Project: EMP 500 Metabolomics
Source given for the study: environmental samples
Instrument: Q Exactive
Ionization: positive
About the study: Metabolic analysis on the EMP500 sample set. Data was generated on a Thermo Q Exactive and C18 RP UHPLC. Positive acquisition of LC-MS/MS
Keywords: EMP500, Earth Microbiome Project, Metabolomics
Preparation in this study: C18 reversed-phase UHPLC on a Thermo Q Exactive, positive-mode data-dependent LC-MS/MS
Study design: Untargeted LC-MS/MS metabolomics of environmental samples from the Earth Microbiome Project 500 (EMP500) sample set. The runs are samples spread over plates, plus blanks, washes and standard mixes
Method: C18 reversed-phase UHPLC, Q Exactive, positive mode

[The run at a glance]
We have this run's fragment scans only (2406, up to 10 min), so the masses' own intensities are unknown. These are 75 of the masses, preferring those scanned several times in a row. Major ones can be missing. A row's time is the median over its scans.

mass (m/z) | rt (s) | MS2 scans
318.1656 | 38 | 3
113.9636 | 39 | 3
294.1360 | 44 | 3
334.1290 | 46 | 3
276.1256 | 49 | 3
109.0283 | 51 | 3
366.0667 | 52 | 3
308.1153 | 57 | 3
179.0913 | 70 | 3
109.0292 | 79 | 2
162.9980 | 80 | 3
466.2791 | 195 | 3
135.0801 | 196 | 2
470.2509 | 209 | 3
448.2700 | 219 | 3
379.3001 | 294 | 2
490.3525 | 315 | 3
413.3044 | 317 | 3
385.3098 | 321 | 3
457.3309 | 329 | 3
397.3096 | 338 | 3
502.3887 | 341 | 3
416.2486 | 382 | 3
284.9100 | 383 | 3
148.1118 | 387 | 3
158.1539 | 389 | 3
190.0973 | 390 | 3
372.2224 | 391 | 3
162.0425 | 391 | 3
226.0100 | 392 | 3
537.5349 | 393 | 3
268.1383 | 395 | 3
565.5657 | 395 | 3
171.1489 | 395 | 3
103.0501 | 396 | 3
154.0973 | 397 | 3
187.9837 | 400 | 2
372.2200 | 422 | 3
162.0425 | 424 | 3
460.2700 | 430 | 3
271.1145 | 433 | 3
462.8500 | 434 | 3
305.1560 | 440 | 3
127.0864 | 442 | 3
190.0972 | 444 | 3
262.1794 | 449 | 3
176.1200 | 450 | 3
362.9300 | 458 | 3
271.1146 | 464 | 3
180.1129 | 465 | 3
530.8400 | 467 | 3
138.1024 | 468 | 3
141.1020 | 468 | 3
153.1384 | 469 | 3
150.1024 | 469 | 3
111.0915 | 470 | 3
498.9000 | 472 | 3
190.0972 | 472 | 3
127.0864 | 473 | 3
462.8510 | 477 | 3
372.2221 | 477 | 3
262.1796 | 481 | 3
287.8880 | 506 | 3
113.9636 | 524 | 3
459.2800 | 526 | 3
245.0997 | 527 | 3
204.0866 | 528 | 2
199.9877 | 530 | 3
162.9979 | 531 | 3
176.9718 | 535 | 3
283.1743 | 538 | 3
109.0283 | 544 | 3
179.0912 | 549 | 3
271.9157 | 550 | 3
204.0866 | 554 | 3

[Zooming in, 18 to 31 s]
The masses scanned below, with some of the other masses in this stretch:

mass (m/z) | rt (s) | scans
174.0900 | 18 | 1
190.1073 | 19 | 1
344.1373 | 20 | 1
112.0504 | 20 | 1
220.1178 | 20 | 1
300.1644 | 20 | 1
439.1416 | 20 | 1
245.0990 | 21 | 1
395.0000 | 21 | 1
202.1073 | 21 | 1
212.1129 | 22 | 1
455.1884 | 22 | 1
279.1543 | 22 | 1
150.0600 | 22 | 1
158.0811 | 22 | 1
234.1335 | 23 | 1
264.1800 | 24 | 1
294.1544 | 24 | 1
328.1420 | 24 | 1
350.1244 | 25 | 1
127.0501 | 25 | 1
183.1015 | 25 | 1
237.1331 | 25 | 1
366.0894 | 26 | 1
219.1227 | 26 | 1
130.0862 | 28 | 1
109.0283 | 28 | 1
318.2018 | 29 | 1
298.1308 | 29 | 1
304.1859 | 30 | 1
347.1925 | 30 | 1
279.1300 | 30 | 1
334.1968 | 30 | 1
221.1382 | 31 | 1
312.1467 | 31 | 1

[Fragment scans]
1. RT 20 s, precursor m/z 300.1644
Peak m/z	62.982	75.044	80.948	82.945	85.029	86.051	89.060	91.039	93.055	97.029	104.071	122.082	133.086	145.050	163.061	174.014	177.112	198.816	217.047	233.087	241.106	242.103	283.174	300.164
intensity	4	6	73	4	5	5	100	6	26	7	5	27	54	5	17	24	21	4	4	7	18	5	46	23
Low-mass fragments fit 133.086 C6H13O3+, 122.082 C4H12NO3+, 104.071 C4H10NO2+, 97.029 C5H5O2+, 93.055 C3H9O3+, 91.039 C3H7O3+, 89.060 C4H9O2+, 85.029 C4H5O2+, 75.044 C3H7O2+. Commonly read as 133.086 (polyethylene glycol unit), 89.060 (polyethylene glycol unit), though other structures fit.

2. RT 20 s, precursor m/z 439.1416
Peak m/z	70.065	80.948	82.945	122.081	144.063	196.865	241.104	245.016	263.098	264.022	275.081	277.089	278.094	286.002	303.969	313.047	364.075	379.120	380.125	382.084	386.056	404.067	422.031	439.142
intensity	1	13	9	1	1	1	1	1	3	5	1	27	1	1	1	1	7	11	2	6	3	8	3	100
Tentative composition C15H28NaO13+.

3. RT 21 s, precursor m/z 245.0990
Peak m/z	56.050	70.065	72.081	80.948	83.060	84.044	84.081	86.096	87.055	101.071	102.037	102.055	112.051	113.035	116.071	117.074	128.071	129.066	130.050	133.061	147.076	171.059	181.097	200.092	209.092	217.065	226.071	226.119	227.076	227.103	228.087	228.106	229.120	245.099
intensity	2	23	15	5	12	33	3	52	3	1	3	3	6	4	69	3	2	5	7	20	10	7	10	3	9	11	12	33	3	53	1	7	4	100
Low-mass fragments fit 129.066 C5H9N2O2+, 116.071 C5H10NO2+, 113.035 C4H5N2O2+, 112.051 C4H6N3O+, 86.096 C5H12N+. Commonly read as 86.096 (leucine or isoleucine immonium), though other structures fit.

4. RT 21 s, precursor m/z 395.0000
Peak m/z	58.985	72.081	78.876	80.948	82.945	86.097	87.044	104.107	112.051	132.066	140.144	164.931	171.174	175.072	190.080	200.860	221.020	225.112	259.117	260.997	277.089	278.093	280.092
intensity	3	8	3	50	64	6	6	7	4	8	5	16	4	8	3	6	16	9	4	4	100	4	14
Low-mass fragments fit 132.066 C5H10NO3+, 104.107 C5H14NO+, 87.044 C4H7O2+, 86.097 C5H12N+, 72.081 C4H10N+.

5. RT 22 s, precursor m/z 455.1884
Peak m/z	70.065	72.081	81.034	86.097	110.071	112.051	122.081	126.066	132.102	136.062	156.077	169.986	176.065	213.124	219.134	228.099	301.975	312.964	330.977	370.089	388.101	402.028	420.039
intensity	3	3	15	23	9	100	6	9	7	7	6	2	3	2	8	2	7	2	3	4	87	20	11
Ion C18H27N6O8+, likely [2M+H]+ of C9H13N3O4; structure open. Another ion of the same compound would help confirm this.
Fragment ions:
  81.034 C5H5O+
  86.097 C5H12N+
  110.071 C5H8N3+
  112.051 C4H6N3O+
  122.081 C4H12NO3+
  126.066 C5H8N3O+
  132.102 C6H14NO2+
  136.062 C5H6N5+
  156.077 C6H10N3O2+
  219.134 C9H19N2O4+

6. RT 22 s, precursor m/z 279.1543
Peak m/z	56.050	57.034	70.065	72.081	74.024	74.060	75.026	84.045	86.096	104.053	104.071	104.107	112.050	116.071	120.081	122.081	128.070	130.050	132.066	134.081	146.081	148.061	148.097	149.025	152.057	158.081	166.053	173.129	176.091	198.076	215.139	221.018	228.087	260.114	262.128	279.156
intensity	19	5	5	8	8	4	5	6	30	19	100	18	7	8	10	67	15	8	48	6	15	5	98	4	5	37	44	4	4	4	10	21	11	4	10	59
Ion C11H23N2O6+, likely [M+H]+ of C11H22N2O6; structure open.
Fragment ions:
  56.050 C3H6N+
  57.034 C3H5O+
  70.065 C4H8N+
  72.081 C4H10N+
  74.024 C2H4NO2+
  84.045 C4H6NO+ loss of C7H17NO5
  86.096 C5H12N+ loss of C6H11NO6
  104.071 C4H10NO2+ loss of C7H13NO4
  104.107 C5H14NO+ loss of C6H9NO5
  116.071 C5H10NO2+ loss of C6H13NO4
  120.081 C8H10N+
  122.081 C4H12NO3+ loss of C7H11NO3
  128.070 C6H10NO2+ loss of C5H13NO4
  130.050 C5H8NO3+ loss of C6H15NO3
  132.066 C5H10NO3+ loss of C6H13NO3
  134.081 C5H12NO3+ loss of C6H11NO3
  146.081 C6H12NO3+ loss of C5H11NO3
  148.061 C5H10NO4+ loss of C6H13NO2
  148.097 C6H14NO3+ loss of C5H9NO3
  158.081 C7H12NO3+ loss of C4H11NO3
  173.129 C8H17N2O2+ loss of C3H6O4
  215.139 C10H19N2O3+ loss of CH2O2 + H2O
  262.128 C11H20NO6+ loss of NH3
  279.156 precursor

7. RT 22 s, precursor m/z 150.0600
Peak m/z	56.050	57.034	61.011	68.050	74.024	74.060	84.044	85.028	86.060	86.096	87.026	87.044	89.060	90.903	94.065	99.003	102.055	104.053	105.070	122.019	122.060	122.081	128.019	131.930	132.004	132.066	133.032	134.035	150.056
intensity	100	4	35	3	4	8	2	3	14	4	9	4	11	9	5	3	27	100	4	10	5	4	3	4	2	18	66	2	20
Ion C5H12NO2S+, likely [M+H]+ of C5H11NO2S; structure open. Likely class: Carboxylic acids and derivatives.
Fragment ions:
  56.050 C3H6N+ loss of C2H6O2S
  61.011 C2H5S+ loss of C3H7NO2
  74.024 C2H4NO2+ loss of C3H8S
  74.060 C3H8NO+ loss of C2H4OS
  86.060 C4H8NO+ loss of CH4OS
  86.096 C5H12N+ loss of O2S
  87.026 C4H7S+ loss of CH5NO2
  87.044 C4H7O2+ loss of CH5NS
  89.060 C4H9O2+ loss of CH3NS
  102.055 C4H8NO2+ loss of CH4S
  104.053 C4H10NS+ loss of CH2O2
  133.032 C5H9O2S+ loss of NH3
Candidates for C5H11NO2S [M+H]+, with the chance of each:
  Methionine, CSCCC(N)C(=O)O 14%
  other 86%

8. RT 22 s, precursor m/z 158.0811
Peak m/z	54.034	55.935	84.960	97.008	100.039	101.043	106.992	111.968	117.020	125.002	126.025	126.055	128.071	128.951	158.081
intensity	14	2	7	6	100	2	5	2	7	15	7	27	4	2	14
Ion C7H12NO3+, likely [M+H]+ of C7H11NO3; structure open. A better scan would help confirm this.
Fragment ions:
  54.034 C3H4N+ loss of C4H8O3
  100.039 C4H6NO2+ loss of C3H6O
  126.055 C6H8NO2+ loss of CH4O
  128.071 C6H10NO2+ loss of CH2O
  158.081 precursor

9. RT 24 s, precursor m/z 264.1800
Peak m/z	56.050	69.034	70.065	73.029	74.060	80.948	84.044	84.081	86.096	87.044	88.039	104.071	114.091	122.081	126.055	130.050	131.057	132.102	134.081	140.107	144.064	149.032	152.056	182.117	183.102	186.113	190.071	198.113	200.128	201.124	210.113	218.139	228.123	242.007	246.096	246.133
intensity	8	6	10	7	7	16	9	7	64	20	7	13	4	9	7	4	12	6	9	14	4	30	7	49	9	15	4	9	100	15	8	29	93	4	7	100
Tentative composition C12H26NO5+. A better scan would help confirm this.
Fragment ions:
  56.050 C3H6N+
  69.034 C4H5O+
  70.065 C4H8N+ loss of C8H18O5
  73.029 C3H5O2+ loss of C9H21NO3
  74.060 C3H8NO+ loss of C9H18O4
  84.044 C4H6NO+
  84.081 C5H10N+ loss of C7H16O5
  86.096 C5H12N+ loss of C7H14O5
  87.044 C4H7O2+ loss of C8H19NO3
  88.039 C3H6NO2+ loss of C9H20O3
  104.071 C4H10NO2+ loss of C8H16O3
  114.091 C6H12NO+ loss of C6H14O4
  122.081 C4H12NO3+ loss of C8H14O2
  126.055 C6H8NO2+
  130.050 C5H8NO3+
  132.102 C6H14NO2+ loss of C6H12O3
  134.081 C5H12NO3+ loss of C7H14O2
  140.107 C8H14NO+
  182.117 C10H16NO2+
  183.102 C10H15O3+
  186.113 C9H16NO3+
  198.113 C10H16NO3+
  200.128 C10H18NO3+
  218.139 C10H20NO4+ loss of C2H6O

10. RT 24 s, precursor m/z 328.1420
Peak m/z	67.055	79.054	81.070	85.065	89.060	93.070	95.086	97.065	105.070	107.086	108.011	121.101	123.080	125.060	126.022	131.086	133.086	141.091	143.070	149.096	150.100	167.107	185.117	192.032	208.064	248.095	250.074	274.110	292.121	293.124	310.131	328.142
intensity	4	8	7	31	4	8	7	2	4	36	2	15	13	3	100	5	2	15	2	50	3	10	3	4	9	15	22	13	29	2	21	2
Ion C12H26NO7S+, likely [M+H]+ of C12H25NO7S; structure open. Likely class: Fatty Acyls.
Fragment ions:
  79.054 C6H7+
  81.070 C6H9+
  85.065 C5H9O+
  89.060 C4H9O2+
  93.070 C7H9+
  95.086 C7H11+
  105.070 C8H9+
  107.086 C8H11+
  121.101 C9H13+
  123.080 C8H11O+
  126.022 C2H8NO3S+
  131.086 C10H11+
  141.091 C8H13O2+
  149.096 C10H13O+
  167.107 C10H15O2+
  208.064 C7H14NO4S+ loss of C5H12O3
  248.095 C10H18NO4S+
  250.074 C9H16NO5S+
  274.110 C12H20NO4S+ loss of 3 H2O
  292.121 C12H22NO5S+ loss of 2 H2O
  310.131 C12H24NO6S+ loss of H2O
  328.142 precursor

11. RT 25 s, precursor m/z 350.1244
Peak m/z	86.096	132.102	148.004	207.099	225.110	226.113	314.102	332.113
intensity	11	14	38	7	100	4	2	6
Comes out with scan 10, and the two masses fit one molecule, C12H25NO7S, as [M+H]+ there and [M+Na]+ here. So this ion is probably C12H25NNaO7S+.
Fragment ions:
  86.096 C5H12N+
  132.102 C6H14NO2+
  225.110 C10H18NaO4+ loss of C2H7NO3S
  332.113 C12H23NNaO6S+ loss of H2O

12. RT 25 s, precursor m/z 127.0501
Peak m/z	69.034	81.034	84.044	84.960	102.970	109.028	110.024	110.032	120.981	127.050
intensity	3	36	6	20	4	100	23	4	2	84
The ion is C5H7N2O2+. A better scan would help confirm this.

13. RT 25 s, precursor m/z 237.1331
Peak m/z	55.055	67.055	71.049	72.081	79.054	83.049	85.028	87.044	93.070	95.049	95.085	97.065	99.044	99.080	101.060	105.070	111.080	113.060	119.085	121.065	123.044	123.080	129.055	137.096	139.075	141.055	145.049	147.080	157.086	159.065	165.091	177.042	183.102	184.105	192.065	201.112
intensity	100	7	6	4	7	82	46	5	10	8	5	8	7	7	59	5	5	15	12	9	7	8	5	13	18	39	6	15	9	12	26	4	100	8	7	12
The ion is C10H21O6+.
Fragment ions:
  55.055 C4H7+ loss of C6H14O6
  67.055 C5H7+
  71.049 C4H7O+ loss of C6H14O5
  79.054 C6H7+
  83.049 C5H7O+
  85.028 C4H5O2+
  87.044 C4H7O2+ loss of C6H14O4
  93.070 C7H9+
  95.049 C6H7O+
  95.085 C7H11+
  97.065 C6H9O+
  99.044 C5H7O2+
  99.080 C6H11O+ loss of C4H10O5
  101.060 C5H9O2+ loss of C5H12O4
  105.070 C8H9+
  111.080 C7H11O+
  113.060 C6H9O2+
  119.085 C9H11+
  121.065 C8H9O+
  123.044 C7H7O2+
  123.080 C8H11O+
  129.055 C6H9O3+
  137.096 C9H13O+
  139.075 C8H11O2+
  141.055 C7H9O3+
  147.080 C10H11O+
  157.086 C8H13O3+
  159.065 C7H11O4+
  165.091 C10H13O2+
  183.102 C10H15O3+ loss of 3 H2O
  201.112 C10H17O4+ loss of 2 H2O

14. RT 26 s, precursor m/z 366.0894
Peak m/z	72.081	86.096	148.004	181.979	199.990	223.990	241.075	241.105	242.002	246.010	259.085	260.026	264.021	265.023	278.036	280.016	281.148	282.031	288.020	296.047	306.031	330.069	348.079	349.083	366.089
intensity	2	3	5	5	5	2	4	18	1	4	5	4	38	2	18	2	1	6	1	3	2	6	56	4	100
Precursor loses H2O to 348.079, 2 H2O to 330.069. Low-mass fragments fit 86.096 C5H12N+. Candidate ion formulas, none certain: C18H18ClFNO4+, score 0.10.

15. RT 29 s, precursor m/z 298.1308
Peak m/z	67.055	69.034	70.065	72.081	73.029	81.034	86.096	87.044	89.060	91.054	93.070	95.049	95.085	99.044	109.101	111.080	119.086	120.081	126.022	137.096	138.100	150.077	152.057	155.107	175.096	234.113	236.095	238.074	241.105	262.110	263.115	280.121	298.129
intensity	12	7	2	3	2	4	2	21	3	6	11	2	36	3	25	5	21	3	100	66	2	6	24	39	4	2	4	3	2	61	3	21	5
Ion C11H24NO6S+, likely [M+H]+ of C11H23NO6S; structure open.
Fragment ions:
  67.055 C5H7+
  69.034 C4H5O+
  87.044 C4H7O2+
  91.054 C7H7+
  93.070 C7H9+
  95.085 C7H11+
  109.101 C8H13+
  111.080 C7H11O+
  119.086 C9H11+
  126.022 C2H8NO3S+ loss of C9H16O3
  137.096 C9H13O+
  155.107 C9H15O2+
  262.110 C11H20NO4S+ loss of 2 H2O
  280.121 C11H22NO5S+ loss of H2O
  298.129 precursor

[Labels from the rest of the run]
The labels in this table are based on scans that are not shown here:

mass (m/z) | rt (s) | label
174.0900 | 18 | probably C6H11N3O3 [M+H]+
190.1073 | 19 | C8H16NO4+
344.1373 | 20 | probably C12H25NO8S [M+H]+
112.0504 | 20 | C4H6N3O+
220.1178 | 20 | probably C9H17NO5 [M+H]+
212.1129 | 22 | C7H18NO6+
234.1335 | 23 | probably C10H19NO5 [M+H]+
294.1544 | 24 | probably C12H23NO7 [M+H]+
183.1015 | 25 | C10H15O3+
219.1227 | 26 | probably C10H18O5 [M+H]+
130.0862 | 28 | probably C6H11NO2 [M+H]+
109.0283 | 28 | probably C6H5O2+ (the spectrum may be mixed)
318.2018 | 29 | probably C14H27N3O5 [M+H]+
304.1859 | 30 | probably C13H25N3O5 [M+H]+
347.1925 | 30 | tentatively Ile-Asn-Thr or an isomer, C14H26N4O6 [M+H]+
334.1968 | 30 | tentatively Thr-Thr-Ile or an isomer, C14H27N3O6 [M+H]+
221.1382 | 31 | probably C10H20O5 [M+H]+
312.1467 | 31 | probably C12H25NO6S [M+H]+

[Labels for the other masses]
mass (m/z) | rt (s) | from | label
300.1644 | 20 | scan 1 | unassigned
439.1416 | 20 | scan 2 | tentatively C15H28NaO13+
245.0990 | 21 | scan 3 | unassigned
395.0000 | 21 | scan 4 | unassigned
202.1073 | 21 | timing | probably [M+H-H2O]+ of the molecule that gives 220.1178 (C9H17NO5)
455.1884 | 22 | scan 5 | probably C9H13N3O4 [2M+H]+
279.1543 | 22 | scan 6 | probably C11H22N2O6 [M+H]+
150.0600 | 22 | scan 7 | probably C5H11NO2S [M+H]+
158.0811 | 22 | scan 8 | probably C7H11NO3 [M+H]+
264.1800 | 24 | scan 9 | tentatively C12H26NO5+
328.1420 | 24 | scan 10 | probably C12H25NO7S [M+H]+
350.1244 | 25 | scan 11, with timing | probably [M+Na]+ of the molecule that gives 328.1420 (C12H25NO7S)
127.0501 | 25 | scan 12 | probably C5H7N2O2+
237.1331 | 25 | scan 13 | C10H21O6+
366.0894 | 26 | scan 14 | unassigned
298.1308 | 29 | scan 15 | probably C11H23NO6S [M+H]+
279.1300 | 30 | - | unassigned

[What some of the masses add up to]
- At 20 s, 2 masses probably come from one molecule, C9H17NO5: 220.1178 [M+H]+ and 202.1073 [M+H-H2O]+.
- At 24 s, 2 masses probably come from one molecule, C12H25NO7S: 328.1420 [M+H]+ and 350.1244 [M+Na]+.